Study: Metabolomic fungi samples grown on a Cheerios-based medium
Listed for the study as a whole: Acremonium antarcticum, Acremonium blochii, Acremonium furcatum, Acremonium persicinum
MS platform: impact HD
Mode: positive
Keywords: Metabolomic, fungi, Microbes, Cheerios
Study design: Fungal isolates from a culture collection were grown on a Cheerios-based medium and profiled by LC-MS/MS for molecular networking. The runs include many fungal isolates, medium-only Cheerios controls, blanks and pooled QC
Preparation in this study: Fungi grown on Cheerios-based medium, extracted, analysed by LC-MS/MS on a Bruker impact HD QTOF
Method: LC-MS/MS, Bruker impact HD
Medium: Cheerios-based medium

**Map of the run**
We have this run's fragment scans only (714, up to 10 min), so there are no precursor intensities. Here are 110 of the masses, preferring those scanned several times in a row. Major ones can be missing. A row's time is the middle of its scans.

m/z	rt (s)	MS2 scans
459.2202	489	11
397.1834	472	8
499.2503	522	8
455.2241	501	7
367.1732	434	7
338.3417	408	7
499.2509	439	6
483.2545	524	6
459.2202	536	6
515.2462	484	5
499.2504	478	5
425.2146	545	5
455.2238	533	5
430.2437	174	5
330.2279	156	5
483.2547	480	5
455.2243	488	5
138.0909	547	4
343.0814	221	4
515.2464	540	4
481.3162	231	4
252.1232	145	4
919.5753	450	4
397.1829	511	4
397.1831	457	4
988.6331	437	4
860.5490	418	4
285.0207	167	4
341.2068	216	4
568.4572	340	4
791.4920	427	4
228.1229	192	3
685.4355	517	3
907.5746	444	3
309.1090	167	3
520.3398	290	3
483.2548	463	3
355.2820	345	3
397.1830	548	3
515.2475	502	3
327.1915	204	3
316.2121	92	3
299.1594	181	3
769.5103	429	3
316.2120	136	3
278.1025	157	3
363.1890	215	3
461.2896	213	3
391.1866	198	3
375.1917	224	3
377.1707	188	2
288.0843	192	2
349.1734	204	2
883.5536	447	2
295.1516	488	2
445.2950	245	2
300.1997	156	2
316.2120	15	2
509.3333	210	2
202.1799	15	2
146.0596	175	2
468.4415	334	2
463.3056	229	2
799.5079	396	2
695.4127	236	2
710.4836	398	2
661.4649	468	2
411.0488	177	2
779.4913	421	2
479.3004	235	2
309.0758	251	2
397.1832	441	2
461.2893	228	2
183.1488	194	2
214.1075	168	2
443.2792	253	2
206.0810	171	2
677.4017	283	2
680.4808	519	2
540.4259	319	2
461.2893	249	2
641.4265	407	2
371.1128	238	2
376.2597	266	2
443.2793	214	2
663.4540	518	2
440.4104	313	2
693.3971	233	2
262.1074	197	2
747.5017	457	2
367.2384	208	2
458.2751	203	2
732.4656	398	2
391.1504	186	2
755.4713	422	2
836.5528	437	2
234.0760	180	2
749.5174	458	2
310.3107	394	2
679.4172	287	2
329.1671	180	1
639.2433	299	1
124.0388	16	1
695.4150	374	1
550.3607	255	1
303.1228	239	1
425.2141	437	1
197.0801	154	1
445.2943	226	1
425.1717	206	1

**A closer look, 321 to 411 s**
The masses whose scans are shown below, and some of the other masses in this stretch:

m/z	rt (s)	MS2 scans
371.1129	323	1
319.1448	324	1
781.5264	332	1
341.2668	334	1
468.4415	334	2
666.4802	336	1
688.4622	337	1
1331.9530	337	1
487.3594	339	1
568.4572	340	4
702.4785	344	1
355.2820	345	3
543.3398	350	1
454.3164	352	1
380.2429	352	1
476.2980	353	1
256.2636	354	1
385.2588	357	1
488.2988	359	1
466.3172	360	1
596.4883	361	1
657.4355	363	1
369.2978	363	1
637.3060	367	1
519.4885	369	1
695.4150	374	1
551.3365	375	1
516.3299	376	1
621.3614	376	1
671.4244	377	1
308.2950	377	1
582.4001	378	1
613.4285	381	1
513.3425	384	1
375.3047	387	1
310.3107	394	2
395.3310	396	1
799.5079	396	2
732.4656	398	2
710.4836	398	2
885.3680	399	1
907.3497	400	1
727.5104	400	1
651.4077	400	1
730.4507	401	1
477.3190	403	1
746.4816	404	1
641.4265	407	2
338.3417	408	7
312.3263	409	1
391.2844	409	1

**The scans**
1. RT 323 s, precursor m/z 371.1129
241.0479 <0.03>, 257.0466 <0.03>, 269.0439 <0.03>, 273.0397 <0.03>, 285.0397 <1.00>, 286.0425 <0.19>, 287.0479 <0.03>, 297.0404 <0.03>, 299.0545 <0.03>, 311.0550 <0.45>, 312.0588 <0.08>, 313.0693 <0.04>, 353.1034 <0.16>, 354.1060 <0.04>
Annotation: Ion C20H19O7+, likely [M+H]+ of C20H18O7; structure open. Estimated probability 0.99.
Ranked candidates for C20H18O7 [M+H]+:
  Norsolorinic acid, CCCCCC(=O)c1c(O)cc2c(c1O)C(=O)c1c(O)cc(O)cc1C2=O 22%
  5'-epi-averufanin, CC1CCCC(c2c(O)cc3c(c2O)C(=O)c2c(O)cc(O)cc2C3=O)O1 22%
  CC(O)CCC1COc2cc3c(c(O)c21)C(=O)c1c(O)cc(O)cc1C3=O 4%
  other 52%
Assigned peaks:
  311.0550 = C17H11O6+
  285.0397 = C15H9O6+

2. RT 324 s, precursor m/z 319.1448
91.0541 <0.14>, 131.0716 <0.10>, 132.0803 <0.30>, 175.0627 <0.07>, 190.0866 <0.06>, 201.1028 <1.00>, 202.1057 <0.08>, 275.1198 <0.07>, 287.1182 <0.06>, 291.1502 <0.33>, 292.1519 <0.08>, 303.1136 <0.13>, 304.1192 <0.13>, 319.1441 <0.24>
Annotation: Precursor loses CO to 291.1502. Low-mass fragments fit 132.0803 C9H10N+, 91.0541 C7H7+.

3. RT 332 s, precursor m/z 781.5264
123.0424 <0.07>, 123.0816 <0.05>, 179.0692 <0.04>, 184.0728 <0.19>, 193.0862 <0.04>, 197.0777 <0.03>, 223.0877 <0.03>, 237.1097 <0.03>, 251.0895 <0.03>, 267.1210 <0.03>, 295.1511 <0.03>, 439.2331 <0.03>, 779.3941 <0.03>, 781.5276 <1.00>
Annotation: No annotation.

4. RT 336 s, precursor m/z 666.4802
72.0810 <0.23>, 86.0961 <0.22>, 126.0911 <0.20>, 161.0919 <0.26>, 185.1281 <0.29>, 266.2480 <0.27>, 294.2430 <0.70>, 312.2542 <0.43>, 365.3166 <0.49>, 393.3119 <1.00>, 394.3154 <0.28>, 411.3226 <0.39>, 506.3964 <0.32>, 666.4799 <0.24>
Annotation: Ion C35H64N5O7+, likely [M+H]+ of C35H63N5O7; structure open. Estimated probability 0.99.
Ranked candidates for C35H63N5O7 [M+H]+:
  CC(C)CCCCC(C)(C)CCCC1CC(=O)NCC(=O)NC(C(C)C)C(=O)NC(CC(C)C)C(=O)NC(C)C(=O)NC(C)C(=O)O1 15%
  CCCCCCCC(C)CC(C)C1OC(=O)C(C)NC(=O)C(C)NC(=O)C(CC(C)C)NC(=O)C(C(C)C)NC(=O)CNC(=O)C1C (in silico) 7%
  other 78%
Assigned peaks:
  666.4799 = C35H64N5O7+ precursor
  411.3226 = C26H41N3O+•
  365.3166 = C22H41N2O2+
  312.2542 = C21H32N2+•
  294.2430 = C18H32NO2+
  266.2480 = C17H32NO+
  185.1281 = C9H17N2O2+
  161.0919 = C6H13N2O3+
  126.0911 = C7H12NO+
  86.0961 = C5H12N+
  72.0810 = C4H10N+

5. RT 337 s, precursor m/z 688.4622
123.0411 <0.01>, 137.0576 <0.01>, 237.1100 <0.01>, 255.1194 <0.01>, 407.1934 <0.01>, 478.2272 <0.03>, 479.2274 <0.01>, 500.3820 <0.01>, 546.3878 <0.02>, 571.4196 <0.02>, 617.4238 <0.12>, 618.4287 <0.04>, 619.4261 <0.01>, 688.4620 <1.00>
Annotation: Appears at about the same time as scan 4, and together they fit one molecule, C35H63N5O7, as [M+H]+ there and [M+Na]+ here. That would make the ion C35H63N5NaO7+.
Ranked candidates for C35H63N5O7 [M+Na]+:
  CCCCCCCC(C)CC(C)C1OC(=O)C(C)NC(=O)C(C)NC(=O)C(CC(C)C)NC(=O)C(C(C)C)NC(=O)CNC(=O)C1C (in silico) 14%
  CC(C)CCCCC(C)(C)CCCC1CC(=O)NCC(=O)NC(C(C)C)C(=O)NC(CC(C)C)C(=O)NC(C)C(=O)NC(C)C(=O)O1 8%
  other 78%
Assigned peaks:
  688.4620 = C35H63N5NaO7+ precursor
  478.2272 = C20H33N5NaO7+
  255.1194 = C11H20NaO5+
  137.0576 = C6H10NaO2+

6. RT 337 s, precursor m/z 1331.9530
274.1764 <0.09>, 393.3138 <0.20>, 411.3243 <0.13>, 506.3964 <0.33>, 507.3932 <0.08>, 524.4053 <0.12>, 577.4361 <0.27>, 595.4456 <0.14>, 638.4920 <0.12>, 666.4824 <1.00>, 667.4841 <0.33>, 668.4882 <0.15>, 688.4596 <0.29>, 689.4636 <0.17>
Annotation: Elutes with scan 4, and the two masses fit one molecule, C35H63N5O7, as [M+H]+ there and [2M+H]+ here. So this ion is probably C70H127N10O14+.

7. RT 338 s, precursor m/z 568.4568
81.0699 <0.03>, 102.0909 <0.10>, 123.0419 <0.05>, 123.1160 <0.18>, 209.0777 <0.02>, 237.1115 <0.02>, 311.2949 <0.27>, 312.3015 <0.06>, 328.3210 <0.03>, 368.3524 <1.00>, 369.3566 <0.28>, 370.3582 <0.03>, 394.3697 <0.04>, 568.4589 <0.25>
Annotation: Ion C33H62NO6+, likely [M+H]+ of C33H61NO6; structure open. Estimated probability 0.83.
Ranked candidates for C33H61NO6 [M+H]+:
  CCCCCCCCCCCCCCCCCC(=O)OCCN1C(C)(C)CC(OC(=O)CCC(=O)O)CC1(C)C (in silico) 21%
  other 79%
Assigned peaks:
  568.4589 = C33H62NO6+ precursor
  368.3524 = C23H46NO2+
  311.2949 = C20H39O2+
  123.1160 = C9H15+
  102.0909 = C5H12NO+

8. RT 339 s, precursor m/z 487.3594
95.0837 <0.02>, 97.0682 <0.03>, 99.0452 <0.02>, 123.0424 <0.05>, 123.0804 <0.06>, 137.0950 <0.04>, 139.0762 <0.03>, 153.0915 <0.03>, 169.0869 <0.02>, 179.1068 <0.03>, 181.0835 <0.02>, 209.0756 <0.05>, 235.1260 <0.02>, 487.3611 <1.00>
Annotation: Unassigned.

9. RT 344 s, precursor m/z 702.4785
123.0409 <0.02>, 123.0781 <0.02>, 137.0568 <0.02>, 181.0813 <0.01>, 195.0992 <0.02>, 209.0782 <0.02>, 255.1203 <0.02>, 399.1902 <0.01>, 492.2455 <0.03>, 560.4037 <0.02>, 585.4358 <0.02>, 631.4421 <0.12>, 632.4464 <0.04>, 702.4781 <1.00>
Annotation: Candidate ion formulas, none certain: C34H70N3NaO8P+ 0.42.

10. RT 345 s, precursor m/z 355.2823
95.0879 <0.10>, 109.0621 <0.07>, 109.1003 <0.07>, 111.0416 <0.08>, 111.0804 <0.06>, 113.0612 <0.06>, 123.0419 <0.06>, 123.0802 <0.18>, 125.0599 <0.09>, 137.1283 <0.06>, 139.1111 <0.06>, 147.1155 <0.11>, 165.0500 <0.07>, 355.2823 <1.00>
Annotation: Low-mass fragments fit 139.1111 C9H15O+, 125.0599 C7H9O2+, 111.0804 C7H11O+.

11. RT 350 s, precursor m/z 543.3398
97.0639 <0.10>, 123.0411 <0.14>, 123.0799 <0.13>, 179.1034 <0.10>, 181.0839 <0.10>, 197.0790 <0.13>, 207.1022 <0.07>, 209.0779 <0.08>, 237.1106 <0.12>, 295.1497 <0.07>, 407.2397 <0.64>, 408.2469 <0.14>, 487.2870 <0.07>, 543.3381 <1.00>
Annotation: No annotation.

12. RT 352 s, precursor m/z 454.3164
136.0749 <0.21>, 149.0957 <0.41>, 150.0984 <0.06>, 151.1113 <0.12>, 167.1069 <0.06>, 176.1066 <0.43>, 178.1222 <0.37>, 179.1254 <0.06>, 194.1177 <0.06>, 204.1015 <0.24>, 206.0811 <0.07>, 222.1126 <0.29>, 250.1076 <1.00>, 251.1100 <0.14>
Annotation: Ion formula probably C25H44NO6+. Another ion of the same compound would help confirm this. Estimated probability 0.70.
Assigned peaks:
  222.1126 = C12H16NO3+
  206.0811 = C11H12NO3+
  204.1015 = C12H14NO2+
  194.1177 = C11H16NO2+
  178.1222 = C11H16NO+
  176.1066 = C11H14NO+
  167.1069 = C10H15O2+
  151.1113 = C10H15O+
  149.0957 = C10H13O+
  136.0749 = C8H10NO+

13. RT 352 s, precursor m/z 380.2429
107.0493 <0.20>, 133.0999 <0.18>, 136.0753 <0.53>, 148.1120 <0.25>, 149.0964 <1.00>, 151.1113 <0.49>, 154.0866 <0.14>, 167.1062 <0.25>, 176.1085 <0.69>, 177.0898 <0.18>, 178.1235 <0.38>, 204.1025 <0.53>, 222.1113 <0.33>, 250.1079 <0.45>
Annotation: Ion C21H34NO5+, likely [M+H]+ of C21H33NO5; structure open. Estimated probability 0.80.
Assigned peaks:
  222.1113 = C12H16NO3+
  177.0898 = C11H13O2+
  167.1062 = C10H15O2+
  154.0866 = C8H12NO2+
  151.1113 = C10H15O+
  149.0964 = C10H13O+
  148.1120 = C10H14N+
  136.0753 = C8H10NO+
  133.0999 = C10H13+
  107.0493 = C7H7O+

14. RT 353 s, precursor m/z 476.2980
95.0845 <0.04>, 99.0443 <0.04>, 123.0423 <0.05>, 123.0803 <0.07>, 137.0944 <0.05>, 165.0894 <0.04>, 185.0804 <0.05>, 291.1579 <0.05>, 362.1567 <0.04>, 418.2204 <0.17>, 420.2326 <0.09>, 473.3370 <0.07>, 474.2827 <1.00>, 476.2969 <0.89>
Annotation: Ion formula probably C25H43NNaO6+. This scan alone may not settle the call.

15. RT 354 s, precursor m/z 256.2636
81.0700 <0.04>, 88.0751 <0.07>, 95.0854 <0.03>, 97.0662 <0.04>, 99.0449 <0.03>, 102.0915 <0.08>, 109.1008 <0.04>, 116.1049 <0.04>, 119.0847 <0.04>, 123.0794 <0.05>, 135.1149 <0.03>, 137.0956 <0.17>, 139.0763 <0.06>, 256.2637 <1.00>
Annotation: Composition C16H34NO+; not identified further.

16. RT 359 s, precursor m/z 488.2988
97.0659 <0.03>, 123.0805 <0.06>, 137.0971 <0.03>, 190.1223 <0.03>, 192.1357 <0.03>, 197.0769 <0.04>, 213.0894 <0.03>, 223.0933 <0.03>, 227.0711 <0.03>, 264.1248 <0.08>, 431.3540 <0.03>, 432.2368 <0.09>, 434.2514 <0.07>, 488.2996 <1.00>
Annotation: Ion formula probably C26H43NNaO6+.

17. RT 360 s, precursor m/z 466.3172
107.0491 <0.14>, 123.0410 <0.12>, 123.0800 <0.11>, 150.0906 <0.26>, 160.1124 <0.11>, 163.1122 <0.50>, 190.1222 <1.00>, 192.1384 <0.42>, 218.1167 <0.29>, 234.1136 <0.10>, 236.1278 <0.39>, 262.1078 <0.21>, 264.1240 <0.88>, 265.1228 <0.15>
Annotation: Ion formula probably C26H44NO6+. Another ion of the same compound would help confirm this. Estimated probability 0.67.
Assigned peaks:
  236.1278 = C13H18NO3+
  218.1167 = C13H16NO2+
  192.1384 = C12H18NO+
  190.1222 = C12H16NO+
  163.1122 = C11H15O+
  160.1124 = C11H14N+
  150.0906 = C9H12NO+
  107.0491 = C7H7O+

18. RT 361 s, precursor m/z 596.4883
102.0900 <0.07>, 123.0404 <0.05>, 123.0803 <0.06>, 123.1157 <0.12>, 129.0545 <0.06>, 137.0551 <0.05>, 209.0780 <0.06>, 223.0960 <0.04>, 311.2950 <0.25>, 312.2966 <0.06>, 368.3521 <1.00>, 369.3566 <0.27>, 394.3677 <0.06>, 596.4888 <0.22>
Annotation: Composition C35H66NO6+; not identified further. This scan alone may not settle the call. Estimated probability 0.91.
Assigned peaks:
  596.4888 = C35H66NO6+ precursor
  394.3677 = C25H48NO2+
  368.3521 = C23H46NO2+
  223.0960 = C12H15O4+
  129.0545 = C6H9O3+
  123.1157 = C9H15+

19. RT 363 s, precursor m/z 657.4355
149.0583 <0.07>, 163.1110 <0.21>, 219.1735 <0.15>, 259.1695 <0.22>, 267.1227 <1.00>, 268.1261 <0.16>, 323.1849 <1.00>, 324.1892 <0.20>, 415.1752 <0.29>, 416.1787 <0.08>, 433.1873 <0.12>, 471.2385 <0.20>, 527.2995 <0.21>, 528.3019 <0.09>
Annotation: Tentatively CC(C)(C)c1cc(CCC(=O)OCC(CO)(CO)COC(=O)CCc2cc(C(C)(C)C)c(O)c(C(C)(C)C)c2)cc(C(C)(C)C)c1O (C39H60O8, [M+H]+). Estimated probability 0.64.
Ranked candidates for C39H60O8 [M+H]+:
  CC(C)(C)c1cc(CCC(=O)OCC(CO)(CO)COC(=O)CCc2cc(C(C)(C)C)c(O)c(C(C)(C)C)c2)cc(C(C)(C)C)c1O 64%
  CC(C)(C)c1cc(CCC(=O)OCC(C)(COC(=O)CCc2cc(C(C)(C)C)c(O)c(C(C)(C)C)c2)C(O)O)cc(C(C)(C)C)c1O 7%
  other 29%
Assigned peaks:
  527.2995 = C31H43O7+
  415.1752 = C23H27O7+
  323.1849 = C18H27O5+
  267.1227 = C14H19O5+
  259.1695 = C17H23O2+
  219.1735 = C15H23O+
  163.1110 = C11H15O+

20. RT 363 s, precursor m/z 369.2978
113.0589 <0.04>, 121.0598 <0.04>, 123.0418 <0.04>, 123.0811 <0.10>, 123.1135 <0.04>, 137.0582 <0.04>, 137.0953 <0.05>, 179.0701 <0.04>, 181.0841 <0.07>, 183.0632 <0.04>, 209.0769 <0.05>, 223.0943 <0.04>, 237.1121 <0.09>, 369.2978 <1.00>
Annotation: Unassigned.

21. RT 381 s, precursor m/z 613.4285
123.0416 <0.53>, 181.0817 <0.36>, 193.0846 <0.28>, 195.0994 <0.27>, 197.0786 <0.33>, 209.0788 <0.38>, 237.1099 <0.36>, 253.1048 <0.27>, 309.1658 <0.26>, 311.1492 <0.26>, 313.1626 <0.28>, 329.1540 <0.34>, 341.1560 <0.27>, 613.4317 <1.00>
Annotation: Not annotated.

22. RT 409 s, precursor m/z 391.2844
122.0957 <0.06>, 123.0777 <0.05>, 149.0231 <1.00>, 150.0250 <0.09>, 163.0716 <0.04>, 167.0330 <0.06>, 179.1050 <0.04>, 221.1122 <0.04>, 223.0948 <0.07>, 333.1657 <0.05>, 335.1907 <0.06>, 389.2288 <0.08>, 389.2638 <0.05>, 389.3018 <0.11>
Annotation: Ion C24H39O4+, likely [M+H]+ of C24H38O4; structure open. Estimated probability 0.94.
Ranked candidates for C24H38O4 [M+H]+:
  Dioctyl Phthalate, CCCCCCCCOC(=O)c1ccccc1C(=O)OCCCCCCCC 7%
  CCCCCCC(C)OC(=O)c1ccccc1C(=O)OC(C)CCCCCC 4%
  other 89%
Assigned peaks:
  167.0330 = C8H7O4+
  149.0231 = C8H5O3+

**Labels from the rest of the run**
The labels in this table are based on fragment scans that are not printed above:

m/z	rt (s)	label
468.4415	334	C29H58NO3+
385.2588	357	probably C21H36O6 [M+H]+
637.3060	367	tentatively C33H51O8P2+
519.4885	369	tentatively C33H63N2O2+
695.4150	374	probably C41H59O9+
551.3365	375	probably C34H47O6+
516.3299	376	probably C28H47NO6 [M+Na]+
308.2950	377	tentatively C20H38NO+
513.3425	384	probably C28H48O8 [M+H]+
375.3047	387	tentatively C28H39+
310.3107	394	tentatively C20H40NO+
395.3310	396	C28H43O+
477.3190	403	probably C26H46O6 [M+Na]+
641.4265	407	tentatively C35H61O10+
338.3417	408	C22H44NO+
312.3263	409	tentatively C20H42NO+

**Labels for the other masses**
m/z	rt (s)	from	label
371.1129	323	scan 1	probably C20H18O7 [M+H]+
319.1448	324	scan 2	not assigned
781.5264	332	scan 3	not assigned
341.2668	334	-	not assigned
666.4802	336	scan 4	probably C35H63N5O7 [M+H]+
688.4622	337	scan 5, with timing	probably [M+Na]+ of the molecule that gives 666.4802 (C35H63N5O7)
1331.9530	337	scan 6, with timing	probably [2M+H]+ of the molecule that gives 666.4802 (C35H63N5O7)
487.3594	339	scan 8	not assigned
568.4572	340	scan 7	probably C33H61NO6 [M+H]+
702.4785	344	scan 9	not assigned
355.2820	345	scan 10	not assigned
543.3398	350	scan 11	not assigned
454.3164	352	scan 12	tentatively C25H44NO6+
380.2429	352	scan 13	probably C21H33NO5 [M+H]+
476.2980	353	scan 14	tentatively C25H43NNaO6+
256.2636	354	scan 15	probably C16H34NO+
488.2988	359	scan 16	tentatively C26H43NNaO6+
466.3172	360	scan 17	tentatively C26H44NO6+
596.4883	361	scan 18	probably C35H66NO6+
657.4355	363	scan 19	tentatively CC(C)(C)c1cc(CCC(=O)OCC(CO)(CO)COC(=O)CCc2cc(C(C)(C)C)c(O)c(C(C)(C)C)c2)cc(C(C)(C)C)c1O, C39H60O8 [M+H]+, usually a lab contaminant
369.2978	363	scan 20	not assigned
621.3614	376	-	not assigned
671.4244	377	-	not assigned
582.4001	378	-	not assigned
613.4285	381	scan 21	not assigned
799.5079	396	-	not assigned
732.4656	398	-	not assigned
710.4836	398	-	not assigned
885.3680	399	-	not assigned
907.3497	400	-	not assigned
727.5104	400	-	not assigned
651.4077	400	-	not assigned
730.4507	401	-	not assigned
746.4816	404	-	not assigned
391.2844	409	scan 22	probably C24H38O4 [M+H]+

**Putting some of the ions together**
- At 336 s, 3 masses probably come from one molecule, C35H63N5O7: 666.4802 [M+H]+, 688.4622 [M+Na]+ and 1331.9530 [2M+H]+.